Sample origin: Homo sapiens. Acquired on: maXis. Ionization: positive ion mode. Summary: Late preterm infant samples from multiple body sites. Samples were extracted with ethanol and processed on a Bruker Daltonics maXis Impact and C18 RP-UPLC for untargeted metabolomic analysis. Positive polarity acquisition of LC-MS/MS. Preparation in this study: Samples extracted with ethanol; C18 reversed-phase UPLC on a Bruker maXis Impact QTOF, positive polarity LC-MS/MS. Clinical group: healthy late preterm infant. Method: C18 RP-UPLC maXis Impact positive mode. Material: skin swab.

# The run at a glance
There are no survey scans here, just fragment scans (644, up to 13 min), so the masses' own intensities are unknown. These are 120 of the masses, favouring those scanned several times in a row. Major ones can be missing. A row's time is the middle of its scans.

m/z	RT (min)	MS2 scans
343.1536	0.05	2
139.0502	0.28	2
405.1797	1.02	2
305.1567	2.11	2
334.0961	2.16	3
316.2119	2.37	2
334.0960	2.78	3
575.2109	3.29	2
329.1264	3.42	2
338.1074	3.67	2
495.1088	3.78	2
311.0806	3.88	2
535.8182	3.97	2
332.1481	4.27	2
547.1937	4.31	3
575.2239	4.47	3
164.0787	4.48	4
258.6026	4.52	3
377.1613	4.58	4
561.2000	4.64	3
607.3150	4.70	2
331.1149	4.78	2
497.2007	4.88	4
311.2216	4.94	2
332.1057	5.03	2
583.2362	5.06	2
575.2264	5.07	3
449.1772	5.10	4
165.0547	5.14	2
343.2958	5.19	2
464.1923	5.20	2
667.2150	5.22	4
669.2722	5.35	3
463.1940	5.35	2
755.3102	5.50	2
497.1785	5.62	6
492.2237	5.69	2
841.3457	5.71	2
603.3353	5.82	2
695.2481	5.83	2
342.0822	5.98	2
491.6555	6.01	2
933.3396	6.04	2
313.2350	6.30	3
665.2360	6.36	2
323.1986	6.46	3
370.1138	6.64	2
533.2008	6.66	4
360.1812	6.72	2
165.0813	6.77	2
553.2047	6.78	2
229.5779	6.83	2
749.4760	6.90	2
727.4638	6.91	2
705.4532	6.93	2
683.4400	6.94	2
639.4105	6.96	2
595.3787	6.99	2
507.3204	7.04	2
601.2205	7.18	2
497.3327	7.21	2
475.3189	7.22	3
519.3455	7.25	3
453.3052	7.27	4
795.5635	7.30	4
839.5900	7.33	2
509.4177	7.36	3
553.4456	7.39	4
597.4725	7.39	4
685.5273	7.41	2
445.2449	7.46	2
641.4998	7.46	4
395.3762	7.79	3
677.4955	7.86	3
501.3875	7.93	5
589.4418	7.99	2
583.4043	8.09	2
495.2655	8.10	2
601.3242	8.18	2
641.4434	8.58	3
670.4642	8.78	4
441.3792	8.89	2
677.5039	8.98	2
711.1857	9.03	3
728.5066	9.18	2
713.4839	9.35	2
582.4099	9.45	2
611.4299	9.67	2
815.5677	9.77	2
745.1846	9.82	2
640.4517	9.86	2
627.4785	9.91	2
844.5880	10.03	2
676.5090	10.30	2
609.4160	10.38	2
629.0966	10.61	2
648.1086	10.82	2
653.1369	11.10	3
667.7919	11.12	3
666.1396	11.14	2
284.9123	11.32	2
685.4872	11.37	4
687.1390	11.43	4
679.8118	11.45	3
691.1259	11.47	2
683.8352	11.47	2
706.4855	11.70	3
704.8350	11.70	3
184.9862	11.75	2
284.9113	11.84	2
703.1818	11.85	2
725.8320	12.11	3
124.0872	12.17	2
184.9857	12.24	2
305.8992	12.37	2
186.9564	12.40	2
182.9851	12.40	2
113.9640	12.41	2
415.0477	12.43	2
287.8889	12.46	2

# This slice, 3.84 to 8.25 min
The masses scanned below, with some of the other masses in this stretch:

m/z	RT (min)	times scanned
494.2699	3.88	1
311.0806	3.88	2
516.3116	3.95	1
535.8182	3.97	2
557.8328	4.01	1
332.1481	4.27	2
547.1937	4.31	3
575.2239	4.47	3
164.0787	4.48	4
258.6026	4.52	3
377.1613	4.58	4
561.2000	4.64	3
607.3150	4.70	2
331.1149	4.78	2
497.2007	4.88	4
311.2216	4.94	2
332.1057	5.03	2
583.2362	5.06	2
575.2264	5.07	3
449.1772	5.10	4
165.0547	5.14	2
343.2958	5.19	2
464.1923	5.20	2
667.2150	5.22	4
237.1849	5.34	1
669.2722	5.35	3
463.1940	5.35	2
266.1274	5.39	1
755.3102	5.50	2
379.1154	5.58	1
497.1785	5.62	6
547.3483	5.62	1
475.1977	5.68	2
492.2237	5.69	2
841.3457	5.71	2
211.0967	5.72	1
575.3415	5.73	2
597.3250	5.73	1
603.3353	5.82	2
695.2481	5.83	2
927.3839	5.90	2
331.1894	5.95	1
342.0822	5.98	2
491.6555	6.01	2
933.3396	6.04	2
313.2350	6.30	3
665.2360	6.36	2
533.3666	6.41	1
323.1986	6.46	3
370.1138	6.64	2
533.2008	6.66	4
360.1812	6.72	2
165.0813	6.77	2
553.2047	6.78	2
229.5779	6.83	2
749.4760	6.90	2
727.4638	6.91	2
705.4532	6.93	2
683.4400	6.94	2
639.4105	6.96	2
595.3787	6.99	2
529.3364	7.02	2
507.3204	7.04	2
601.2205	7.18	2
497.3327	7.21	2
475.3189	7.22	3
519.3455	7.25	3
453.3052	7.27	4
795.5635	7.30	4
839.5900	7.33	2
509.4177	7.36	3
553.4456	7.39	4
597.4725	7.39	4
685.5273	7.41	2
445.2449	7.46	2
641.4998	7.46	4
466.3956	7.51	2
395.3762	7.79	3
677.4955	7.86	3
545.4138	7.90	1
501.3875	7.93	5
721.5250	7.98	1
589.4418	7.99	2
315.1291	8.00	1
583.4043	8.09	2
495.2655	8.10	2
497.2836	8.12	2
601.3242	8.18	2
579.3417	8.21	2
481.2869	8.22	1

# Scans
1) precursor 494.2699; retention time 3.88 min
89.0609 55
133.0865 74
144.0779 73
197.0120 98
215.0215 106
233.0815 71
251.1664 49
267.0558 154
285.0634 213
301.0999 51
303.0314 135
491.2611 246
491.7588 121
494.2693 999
Ion formula probably C24H41NNaO8+. Another ion of the same compound would help confirm this.

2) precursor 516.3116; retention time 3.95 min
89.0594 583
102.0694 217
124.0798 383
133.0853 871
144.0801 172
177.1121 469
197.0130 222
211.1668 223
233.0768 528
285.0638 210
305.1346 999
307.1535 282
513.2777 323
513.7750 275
Ion formula probably C26H46NO9+. A better scan would help confirm this.

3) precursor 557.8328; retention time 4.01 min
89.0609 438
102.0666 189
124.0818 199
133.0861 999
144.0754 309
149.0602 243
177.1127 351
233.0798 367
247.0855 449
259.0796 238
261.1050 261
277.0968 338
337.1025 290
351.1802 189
Low-mass fragments fit 144.0754 C5H10N3O2+, 89.0609 C4H9O2+. Commonly read as 89.0609 (polyethylene glycol unit), though other structures fit.

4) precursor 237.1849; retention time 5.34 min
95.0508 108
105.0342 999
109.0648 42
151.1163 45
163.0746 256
Likely formula C15H24O2 ([M+H]+, ion C15H25O2+). A better scan would help confirm this.
Peaks:
m/z 95.0508 C6H7O+
m/z 105.0342 C7H5O+
m/z 109.0648 C7H9O+

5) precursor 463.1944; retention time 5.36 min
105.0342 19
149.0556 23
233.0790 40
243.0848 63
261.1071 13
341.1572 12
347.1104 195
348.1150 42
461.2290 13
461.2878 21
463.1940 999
Ion formula probably C22H32NaO9+.
Peaks:
m/z 105.0342 C7H5O+
m/z 261.1071 C13H18NaO4+
m/z 347.1104 C16H20NaO7+
m/z 463.1940 C22H32NaO9+ (precursor)

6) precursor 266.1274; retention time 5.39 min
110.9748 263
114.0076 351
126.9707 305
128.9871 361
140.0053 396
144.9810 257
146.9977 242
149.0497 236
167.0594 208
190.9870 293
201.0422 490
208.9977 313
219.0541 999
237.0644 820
Not annotated.

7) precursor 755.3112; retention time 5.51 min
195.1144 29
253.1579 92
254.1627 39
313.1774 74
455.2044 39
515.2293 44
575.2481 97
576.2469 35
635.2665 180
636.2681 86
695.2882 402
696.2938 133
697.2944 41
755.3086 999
Mass differences fit C2H4O2 to 695.2882, C6H12O6 to 575.2481.

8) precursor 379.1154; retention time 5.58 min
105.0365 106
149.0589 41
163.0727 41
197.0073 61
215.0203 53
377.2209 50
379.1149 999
Ion formula probably C20H20NaO6+. A better scan would help confirm this.

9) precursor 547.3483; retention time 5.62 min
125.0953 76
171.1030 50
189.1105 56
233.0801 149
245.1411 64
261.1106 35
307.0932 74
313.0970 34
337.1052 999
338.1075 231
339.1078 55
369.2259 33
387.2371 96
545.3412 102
Ion formula probably C28H51O10+. A better scan would help confirm this. Much of the strong signal is not assigned to this ion.

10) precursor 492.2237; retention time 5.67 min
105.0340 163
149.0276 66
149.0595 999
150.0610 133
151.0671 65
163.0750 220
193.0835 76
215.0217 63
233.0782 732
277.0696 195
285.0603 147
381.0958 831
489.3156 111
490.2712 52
Composition C25H34NO9+; not identified further. Another ion of the same compound would help confirm this.

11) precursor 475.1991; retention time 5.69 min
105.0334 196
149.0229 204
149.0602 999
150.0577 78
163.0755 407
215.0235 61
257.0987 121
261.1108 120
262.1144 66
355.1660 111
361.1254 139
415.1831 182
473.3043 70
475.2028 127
Likely formula C25H30O9 ([M+H]+, ion C25H31O9+). Another ion of the same compound would help confirm this.
Peaks:
m/z 105.0334 C7H5O+
m/z 149.0229 C8H5O3+
m/z 149.0602 C9H9O2+
m/z 163.0755 C10H11O2+
m/z 257.0987 C19H13O+
m/z 261.1108 C15H17O4+
m/z 361.1254 C19H21O7+
m/z 475.2028 C25H31O9+ (precursor)

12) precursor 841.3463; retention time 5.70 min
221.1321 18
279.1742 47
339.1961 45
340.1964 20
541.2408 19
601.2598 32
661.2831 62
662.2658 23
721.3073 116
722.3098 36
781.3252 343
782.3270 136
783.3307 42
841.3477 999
Mass differences fit C2H4O2 to 781.3252, C6H12O6 to 661.2831.

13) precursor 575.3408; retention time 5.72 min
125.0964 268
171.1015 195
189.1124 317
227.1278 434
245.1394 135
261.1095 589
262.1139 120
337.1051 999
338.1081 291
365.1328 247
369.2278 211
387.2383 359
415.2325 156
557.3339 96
Ion formula probably C29H51O11+. Much of the strong signal is not assigned to this ion.

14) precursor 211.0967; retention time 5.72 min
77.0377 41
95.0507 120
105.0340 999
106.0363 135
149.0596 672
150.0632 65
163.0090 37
[M+H]+ of C11H14O4, probably 2-(2-Hydroxyethoxy)ethyl benzoate, O=C(OCCOCCO)c1ccccc1. Likely class: Benzene and substituted derivatives.
Peaks:
m/z 77.0377 C6H5+ phenyl
m/z 95.0507 C6H7O+
m/z 105.0340 C7H5O+ benzoyl
m/z 149.0596 C9H9O2+ (*CCOC(=O)c1ccccc1)
Ranked candidates for C11H14O4 [M+H]+:
2-(2-Hydroxyethoxy)ethyl benzoate, O=C(OCCOCCO)c1ccccc1, p=75%
not listed, p=25%

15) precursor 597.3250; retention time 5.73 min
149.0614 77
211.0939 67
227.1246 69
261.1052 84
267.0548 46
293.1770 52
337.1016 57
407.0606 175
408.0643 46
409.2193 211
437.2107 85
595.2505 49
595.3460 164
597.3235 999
Composition C29H50NaO11+; not identified further. A better scan would help confirm this.

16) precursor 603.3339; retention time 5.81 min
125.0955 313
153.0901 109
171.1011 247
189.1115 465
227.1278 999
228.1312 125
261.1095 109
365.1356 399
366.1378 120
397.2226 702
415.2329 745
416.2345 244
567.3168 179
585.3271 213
Ion formula probably C30H51O12+. Another ion of the same compound would help confirm this.
Peaks:
m/z 125.0955 C8H13O+
m/z 153.0901 C9H13O2+
m/z 171.1011 C9H15O3+
m/z 189.1115 C9H17O4+
m/z 227.1278 C12H19O4+
m/z 261.1095 C15H17O4+
m/z 397.2226 C21H33O7+
m/z 415.2329 C21H35O8+
m/z 567.3168 C30H47O10+
m/z 585.3271 C30H49O11+

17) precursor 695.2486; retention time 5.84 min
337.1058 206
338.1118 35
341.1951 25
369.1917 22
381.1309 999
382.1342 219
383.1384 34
Formula candidates: C28H43N2O18+ 0.12.

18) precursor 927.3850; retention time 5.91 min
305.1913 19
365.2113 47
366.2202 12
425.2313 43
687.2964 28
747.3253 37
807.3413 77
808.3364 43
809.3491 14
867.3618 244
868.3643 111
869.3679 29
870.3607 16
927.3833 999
Mass differences fit C2H4O2 to 867.3618, C6H12O6 to 747.3253.

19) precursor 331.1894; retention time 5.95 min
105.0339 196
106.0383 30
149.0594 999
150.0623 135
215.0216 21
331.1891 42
[M+Na]+ of C18H28O4; best candidate, uncertain: 2-(2-heptoxyethoxy)ethyl benzoate, CCCCCCCOCCOCCOC(=O)c1ccccc1.
Peaks:
m/z 105.0339 C7H5O+
m/z 331.1891 C18H28NaO4+ (precursor)
Ranked candidates for C18H28O4 [M+Na]+:
2-(2-heptoxyethoxy)ethyl benzoate, CCCCCCCOCCOCCOC(=O)c1ccccc1, p=58%
not listed, p=42%

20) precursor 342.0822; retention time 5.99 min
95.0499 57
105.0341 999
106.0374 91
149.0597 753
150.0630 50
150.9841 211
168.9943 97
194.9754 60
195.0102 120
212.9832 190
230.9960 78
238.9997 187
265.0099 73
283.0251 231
Reads as calcium adduct ion (CaC17H19N2OCl+).

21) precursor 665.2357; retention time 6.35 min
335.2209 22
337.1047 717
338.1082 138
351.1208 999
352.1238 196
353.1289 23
Formula candidates: C39H37O10+ 0.12.

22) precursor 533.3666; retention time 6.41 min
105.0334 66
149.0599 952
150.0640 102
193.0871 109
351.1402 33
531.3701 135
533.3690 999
Ion formula probably C26H54NaO9+. Another ion of the same compound would help confirm this.
Peaks:
m/z 105.0334 C7H5O+
m/z 149.0599 C9H9O2+
m/z 193.0871 C11H13O3+
m/z 533.3690 C26H54NaO9+ (precursor)

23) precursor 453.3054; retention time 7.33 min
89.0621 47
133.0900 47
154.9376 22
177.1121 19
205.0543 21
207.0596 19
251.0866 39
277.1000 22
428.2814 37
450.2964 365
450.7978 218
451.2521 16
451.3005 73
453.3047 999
Ion formula probably C22H45O9+. This spectrum alone may not be enough to confirm it.

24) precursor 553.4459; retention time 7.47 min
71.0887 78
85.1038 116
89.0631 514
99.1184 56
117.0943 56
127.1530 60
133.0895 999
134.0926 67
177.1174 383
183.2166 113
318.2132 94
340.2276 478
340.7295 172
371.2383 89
Ion formula probably C28H61N2O8+. Another ion of the same compound would help confirm this. Much of the strong signal is not assigned to this ion.

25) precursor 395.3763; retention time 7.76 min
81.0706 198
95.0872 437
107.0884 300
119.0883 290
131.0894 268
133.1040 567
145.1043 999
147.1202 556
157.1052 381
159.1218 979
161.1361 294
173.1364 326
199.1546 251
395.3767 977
Low-mass fragments fit 95.0872 C7H11+, 81.0706 C6H9+.

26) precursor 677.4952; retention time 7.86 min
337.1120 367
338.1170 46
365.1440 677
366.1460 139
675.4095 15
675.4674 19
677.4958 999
Ion formula probably C38H70NaO8+. Another ion of the same compound would help confirm this.

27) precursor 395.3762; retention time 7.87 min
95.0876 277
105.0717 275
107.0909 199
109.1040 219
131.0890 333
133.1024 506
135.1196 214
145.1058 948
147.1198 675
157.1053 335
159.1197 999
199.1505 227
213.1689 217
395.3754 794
Low-mass fragments fit 95.0876 C7H11+.

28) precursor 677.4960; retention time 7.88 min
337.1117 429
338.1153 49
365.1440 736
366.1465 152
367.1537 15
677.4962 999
Ion formula probably C38H70NaO8+. Another ion of the same compound would help confirm this. Much of the strong signal is not assigned to this ion.

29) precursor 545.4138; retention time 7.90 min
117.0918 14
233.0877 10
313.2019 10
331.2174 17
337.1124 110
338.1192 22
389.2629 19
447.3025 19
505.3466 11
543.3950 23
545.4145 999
Ion formula probably C32H58NaO5+. Another ion of the same compound would help confirm this.

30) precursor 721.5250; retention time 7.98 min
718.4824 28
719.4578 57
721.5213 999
Ion formula probably C40H74NaO9+. Another ion of the same compound would help confirm this.

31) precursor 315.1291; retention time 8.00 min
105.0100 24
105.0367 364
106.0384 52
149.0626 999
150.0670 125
Formula candidates: C16H19N4OS+ 0.14.

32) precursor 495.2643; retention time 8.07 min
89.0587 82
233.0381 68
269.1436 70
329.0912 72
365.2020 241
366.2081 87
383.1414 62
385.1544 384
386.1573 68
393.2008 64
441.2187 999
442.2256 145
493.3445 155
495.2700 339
Likely formula C30H39O4P ([M+H]+, ion C30H40O4P+). A better scan would help confirm this.
Peaks:
m/z 329.0912 C18H18O4P+
m/z 383.1414 C22H24O4P+
m/z 385.1544 C22H26O4P+
m/z 441.2187 C26H34O4P+
m/z 495.2700 C30H40O4P+ (precursor)
Ranked candidates for C30H39O4P [M+H]+:
tris(4-tert-butylphenyl) phosphate, CC(C)(C)c1ccc(OP(=O)(Oc2ccc(C(C)(C)C)cc2)Oc2ccc(C(C)(C)C)cc2)cc1, p=33%
tris[4-(2-methylpropyl)phenyl] phosphate, CC(C)Cc1ccc(OP(=O)(Oc2ccc(CC(C)C)cc2)Oc2ccc(CC(C)C)cc2)cc1, p=10%
not listed, p=57%

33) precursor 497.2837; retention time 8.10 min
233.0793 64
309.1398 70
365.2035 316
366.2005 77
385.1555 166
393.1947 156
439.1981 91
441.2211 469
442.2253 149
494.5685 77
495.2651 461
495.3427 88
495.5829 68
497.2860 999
Likely formula C24H40N4O5S ([M+H]+, ion C24H41N4O5S+). A better scan would help confirm this.
Peaks:
m/z 233.0793 C13H13O4+
m/z 309.1398 C14H21N4O2S+
m/z 385.1555 C16H25N4O5S+
m/z 393.1947 C19H29N4O3S+
m/z 439.1981 C20H31N4O5S+
m/z 441.2211 C20H33N4O5S+
m/z 497.2860 C24H41N4O5S+ (precursor)
Ranked candidates for C24H40N4O5S [M+H]+:
Cc1c(C)c(S(=O)(=O)NC(N)=NCCCC(N)C(=O)OC(C)(C)C)c(C)c2c1OC(C)(C)CC2, p=35%
Cc1c(C)c(S(=O)(=O)NC(N)=NCCCCNC(=O)OC(C)(C)C)c(C)c2c1OC(C)(C)CC2, p=4%
not listed, p=61%

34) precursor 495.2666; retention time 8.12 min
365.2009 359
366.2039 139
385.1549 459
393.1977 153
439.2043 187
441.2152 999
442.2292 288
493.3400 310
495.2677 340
Ion formula probably C30H40O4P+. A better scan would help confirm this.
Peaks:
m/z 385.1549 C22H26O4P+
m/z 439.2043 C26H32O4P+
m/z 441.2152 C26H34O4P+
m/z 495.2677 C30H40O4P+ (precursor)
Ranked candidates for C30H39O4P [M+H]+:
tris(4-tert-butylphenyl) phosphate, CC(C)(C)c1ccc(OP(=O)(Oc2ccc(C(C)(C)C)cc2)Oc2ccc(C(C)(C)C)cc2)cc1, p=25%
tris[4-(2-methylpropyl)phenyl] phosphate, CC(C)Cc1ccc(OP(=O)(Oc2ccc(CC(C)C)cc2)Oc2ccc(CC(C)C)cc2)cc1, p=9%
Tris(tert-butylphenyl) phosphate, CC(C)(C)c1ccccc1OP(=O)(Oc1ccccc1C(C)(C)C)Oc1ccccc1C(C)(C)C, p=4%
not listed, p=62%

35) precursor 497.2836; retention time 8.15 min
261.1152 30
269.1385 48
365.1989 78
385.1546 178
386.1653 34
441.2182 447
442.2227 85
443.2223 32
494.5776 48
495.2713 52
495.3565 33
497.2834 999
[M+Na]+ of C28H43O4P; best candidate, uncertain: bis(2,4-ditert-butylphenyl) hydrogen phosphate, CC(C)(C)c1ccc(OP(=O)(O)Oc2ccc(C(C)(C)C)cc2C(C)(C)C)c(C(C)(C)C)c1. Another ion of the same compound would help confirm this.
Peaks:
m/z 385.1546 C20H27NaO4P+
m/z 441.2182 C24H35NaO4P+
m/z 497.2834 C28H43NaO4P+ (precursor)

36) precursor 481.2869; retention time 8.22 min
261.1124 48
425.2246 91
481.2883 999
Ion formula probably C32H37N2O2+. A better scan would help confirm this.
Peaks:
m/z 425.2246 C28H29N2O2+
m/z 481.2883 C32H37N2O2+ (precursor)
Ranked candidates for C32H36N2O2 [M+H]+:
4-[4-(4-butoxyanilino)phenyl]-N-(4-butoxyphenyl)aniline, CCCCOc1ccc(Nc2ccc(-c3ccc(Nc4ccc(OCCCC)cc4)cc3)cc2)cc1, p=6%
CCCCn1c2cc3c(=O)c4c(C)cc(C)cc4n(CCCC)c3cc2c(=O)c2c(C)cc(C)cc21, p=5%
2,5,9-tributyl-12H-quinolino[2,3-b]acridine-7,14-dione, CCCCc1ccc2[nH]c3cc4c(=O)c5cc(CCCC)ccc5n(CCCC)c4cc3c(=O)c2c1, p=3%
not listed, p=86%

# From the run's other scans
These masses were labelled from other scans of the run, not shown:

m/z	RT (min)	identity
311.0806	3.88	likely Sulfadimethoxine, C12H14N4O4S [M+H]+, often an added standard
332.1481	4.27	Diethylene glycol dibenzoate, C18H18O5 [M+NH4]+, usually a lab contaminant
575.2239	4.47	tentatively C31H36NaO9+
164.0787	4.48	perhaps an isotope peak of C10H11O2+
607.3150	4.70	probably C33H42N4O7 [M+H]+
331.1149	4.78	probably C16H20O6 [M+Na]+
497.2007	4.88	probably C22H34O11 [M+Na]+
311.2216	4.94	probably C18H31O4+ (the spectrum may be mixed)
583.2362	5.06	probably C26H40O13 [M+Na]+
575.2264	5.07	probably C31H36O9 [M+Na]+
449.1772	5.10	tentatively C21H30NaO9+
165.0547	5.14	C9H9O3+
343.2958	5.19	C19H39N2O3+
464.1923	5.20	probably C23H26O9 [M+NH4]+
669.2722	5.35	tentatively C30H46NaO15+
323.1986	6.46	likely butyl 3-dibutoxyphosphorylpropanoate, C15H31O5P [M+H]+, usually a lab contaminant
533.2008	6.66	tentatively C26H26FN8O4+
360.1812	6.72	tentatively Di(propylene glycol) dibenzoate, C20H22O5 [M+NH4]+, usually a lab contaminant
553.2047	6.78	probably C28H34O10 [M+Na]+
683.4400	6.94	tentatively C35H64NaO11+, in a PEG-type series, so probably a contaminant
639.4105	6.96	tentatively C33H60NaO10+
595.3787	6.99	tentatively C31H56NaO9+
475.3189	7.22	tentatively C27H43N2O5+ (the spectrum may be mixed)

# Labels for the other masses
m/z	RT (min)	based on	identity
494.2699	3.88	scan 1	tentatively C24H41NNaO8+
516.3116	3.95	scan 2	tentatively C26H46NO9+
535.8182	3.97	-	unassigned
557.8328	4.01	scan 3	unassigned
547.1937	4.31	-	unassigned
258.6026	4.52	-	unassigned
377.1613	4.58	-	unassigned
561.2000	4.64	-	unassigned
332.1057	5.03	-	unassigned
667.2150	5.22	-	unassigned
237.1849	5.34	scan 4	probably C15H24O2 [M+H]+
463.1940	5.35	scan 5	tentatively C22H32NaO9+
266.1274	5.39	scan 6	unassigned
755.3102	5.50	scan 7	unassigned
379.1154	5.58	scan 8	tentatively C20H20NaO6+
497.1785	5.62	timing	probably [M+Na]+ of the molecule that gives 475.1977 (C25H30O9)
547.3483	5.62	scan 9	tentatively C28H51O10+ (the spectrum may be mixed)
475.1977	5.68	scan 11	probably C25H30O9 [M+H]+
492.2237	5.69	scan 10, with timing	probably [M+NH4]+ of the molecule that gives 475.1977 (C25H30O9)
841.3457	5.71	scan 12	unassigned
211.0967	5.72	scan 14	likely 2-(2-Hydroxyethoxy)ethyl benzoate, C11H14O4 [M+H]+, usually a lab contaminant
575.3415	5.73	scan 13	tentatively C29H51O11+ (the spectrum may be mixed)
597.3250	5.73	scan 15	probably C29H50NaO11+
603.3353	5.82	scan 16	tentatively C30H51O12+
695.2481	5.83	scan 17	unassigned
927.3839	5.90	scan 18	unassigned
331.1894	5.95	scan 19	tentatively 2-(2-heptoxyethoxy)ethyl benzoate, C18H28O4 [M+Na]+, usually a lab contaminant
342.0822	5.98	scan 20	probably a calcium adduct ion
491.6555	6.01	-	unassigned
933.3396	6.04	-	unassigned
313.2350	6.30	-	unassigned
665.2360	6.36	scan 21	unassigned
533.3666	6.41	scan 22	tentatively C26H54NaO9+
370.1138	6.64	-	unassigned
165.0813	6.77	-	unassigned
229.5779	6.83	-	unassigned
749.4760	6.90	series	likely a PEG-type polymer or detergent, in a series 44.026 Da apart in neutral mass
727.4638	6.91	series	likely a PEG-type polymer or detergent, in a series 44.026 Da apart in neutral mass
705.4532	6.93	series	likely a PEG-type polymer or detergent, in a series 44.026 Da apart in neutral mass
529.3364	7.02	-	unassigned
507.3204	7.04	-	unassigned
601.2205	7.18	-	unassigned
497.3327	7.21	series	likely a PEG-type polymer or detergent, in a series 44.026 Da apart in neutral mass
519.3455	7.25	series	likely a PEG-type polymer or detergent, in a series 44.026 Da apart in neutral mass
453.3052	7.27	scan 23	tentatively C22H45O9+, in a PEG-type series, so probably a contaminant
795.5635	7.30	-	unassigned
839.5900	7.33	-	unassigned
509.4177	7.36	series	likely a PEG-type polymer or detergent, in a series 44.026 Da apart in neutral mass
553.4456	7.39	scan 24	tentatively C28H61N2O8+ (the spectrum may be mixed)
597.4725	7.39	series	likely a PEG-type polymer or detergent, in a series 44.026 Da apart in neutral mass
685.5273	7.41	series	likely a PEG-type polymer or detergent, in a series 44.026 Da apart in neutral mass
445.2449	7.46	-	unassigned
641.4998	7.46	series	likely a PEG-type polymer or detergent, in a series 44.026 Da apart in neutral mass
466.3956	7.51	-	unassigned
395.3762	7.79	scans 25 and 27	unassigned
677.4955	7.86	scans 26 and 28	tentatively C38H70NaO8+
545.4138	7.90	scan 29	tentatively C32H58NaO5+
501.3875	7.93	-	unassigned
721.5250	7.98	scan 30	tentatively C40H74NaO9+
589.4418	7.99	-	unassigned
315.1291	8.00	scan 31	unassigned
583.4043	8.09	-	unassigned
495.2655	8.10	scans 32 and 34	probably C30H39O4P [M+H]+
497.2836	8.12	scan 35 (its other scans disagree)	tentatively bis(2,4-ditert-butylphenyl) hydrogen phosphate, C28H43O4P [M+Na]+, usually a lab contaminant
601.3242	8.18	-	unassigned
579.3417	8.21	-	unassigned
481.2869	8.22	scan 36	tentatively C32H37N2O2+

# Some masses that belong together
- At 5.68 min, 3 masses probably come from one molecule, C25H30O9: 475.1977 [M+H]+, 497.1785 [M+Na]+ and 492.2237 [M+NH4]+.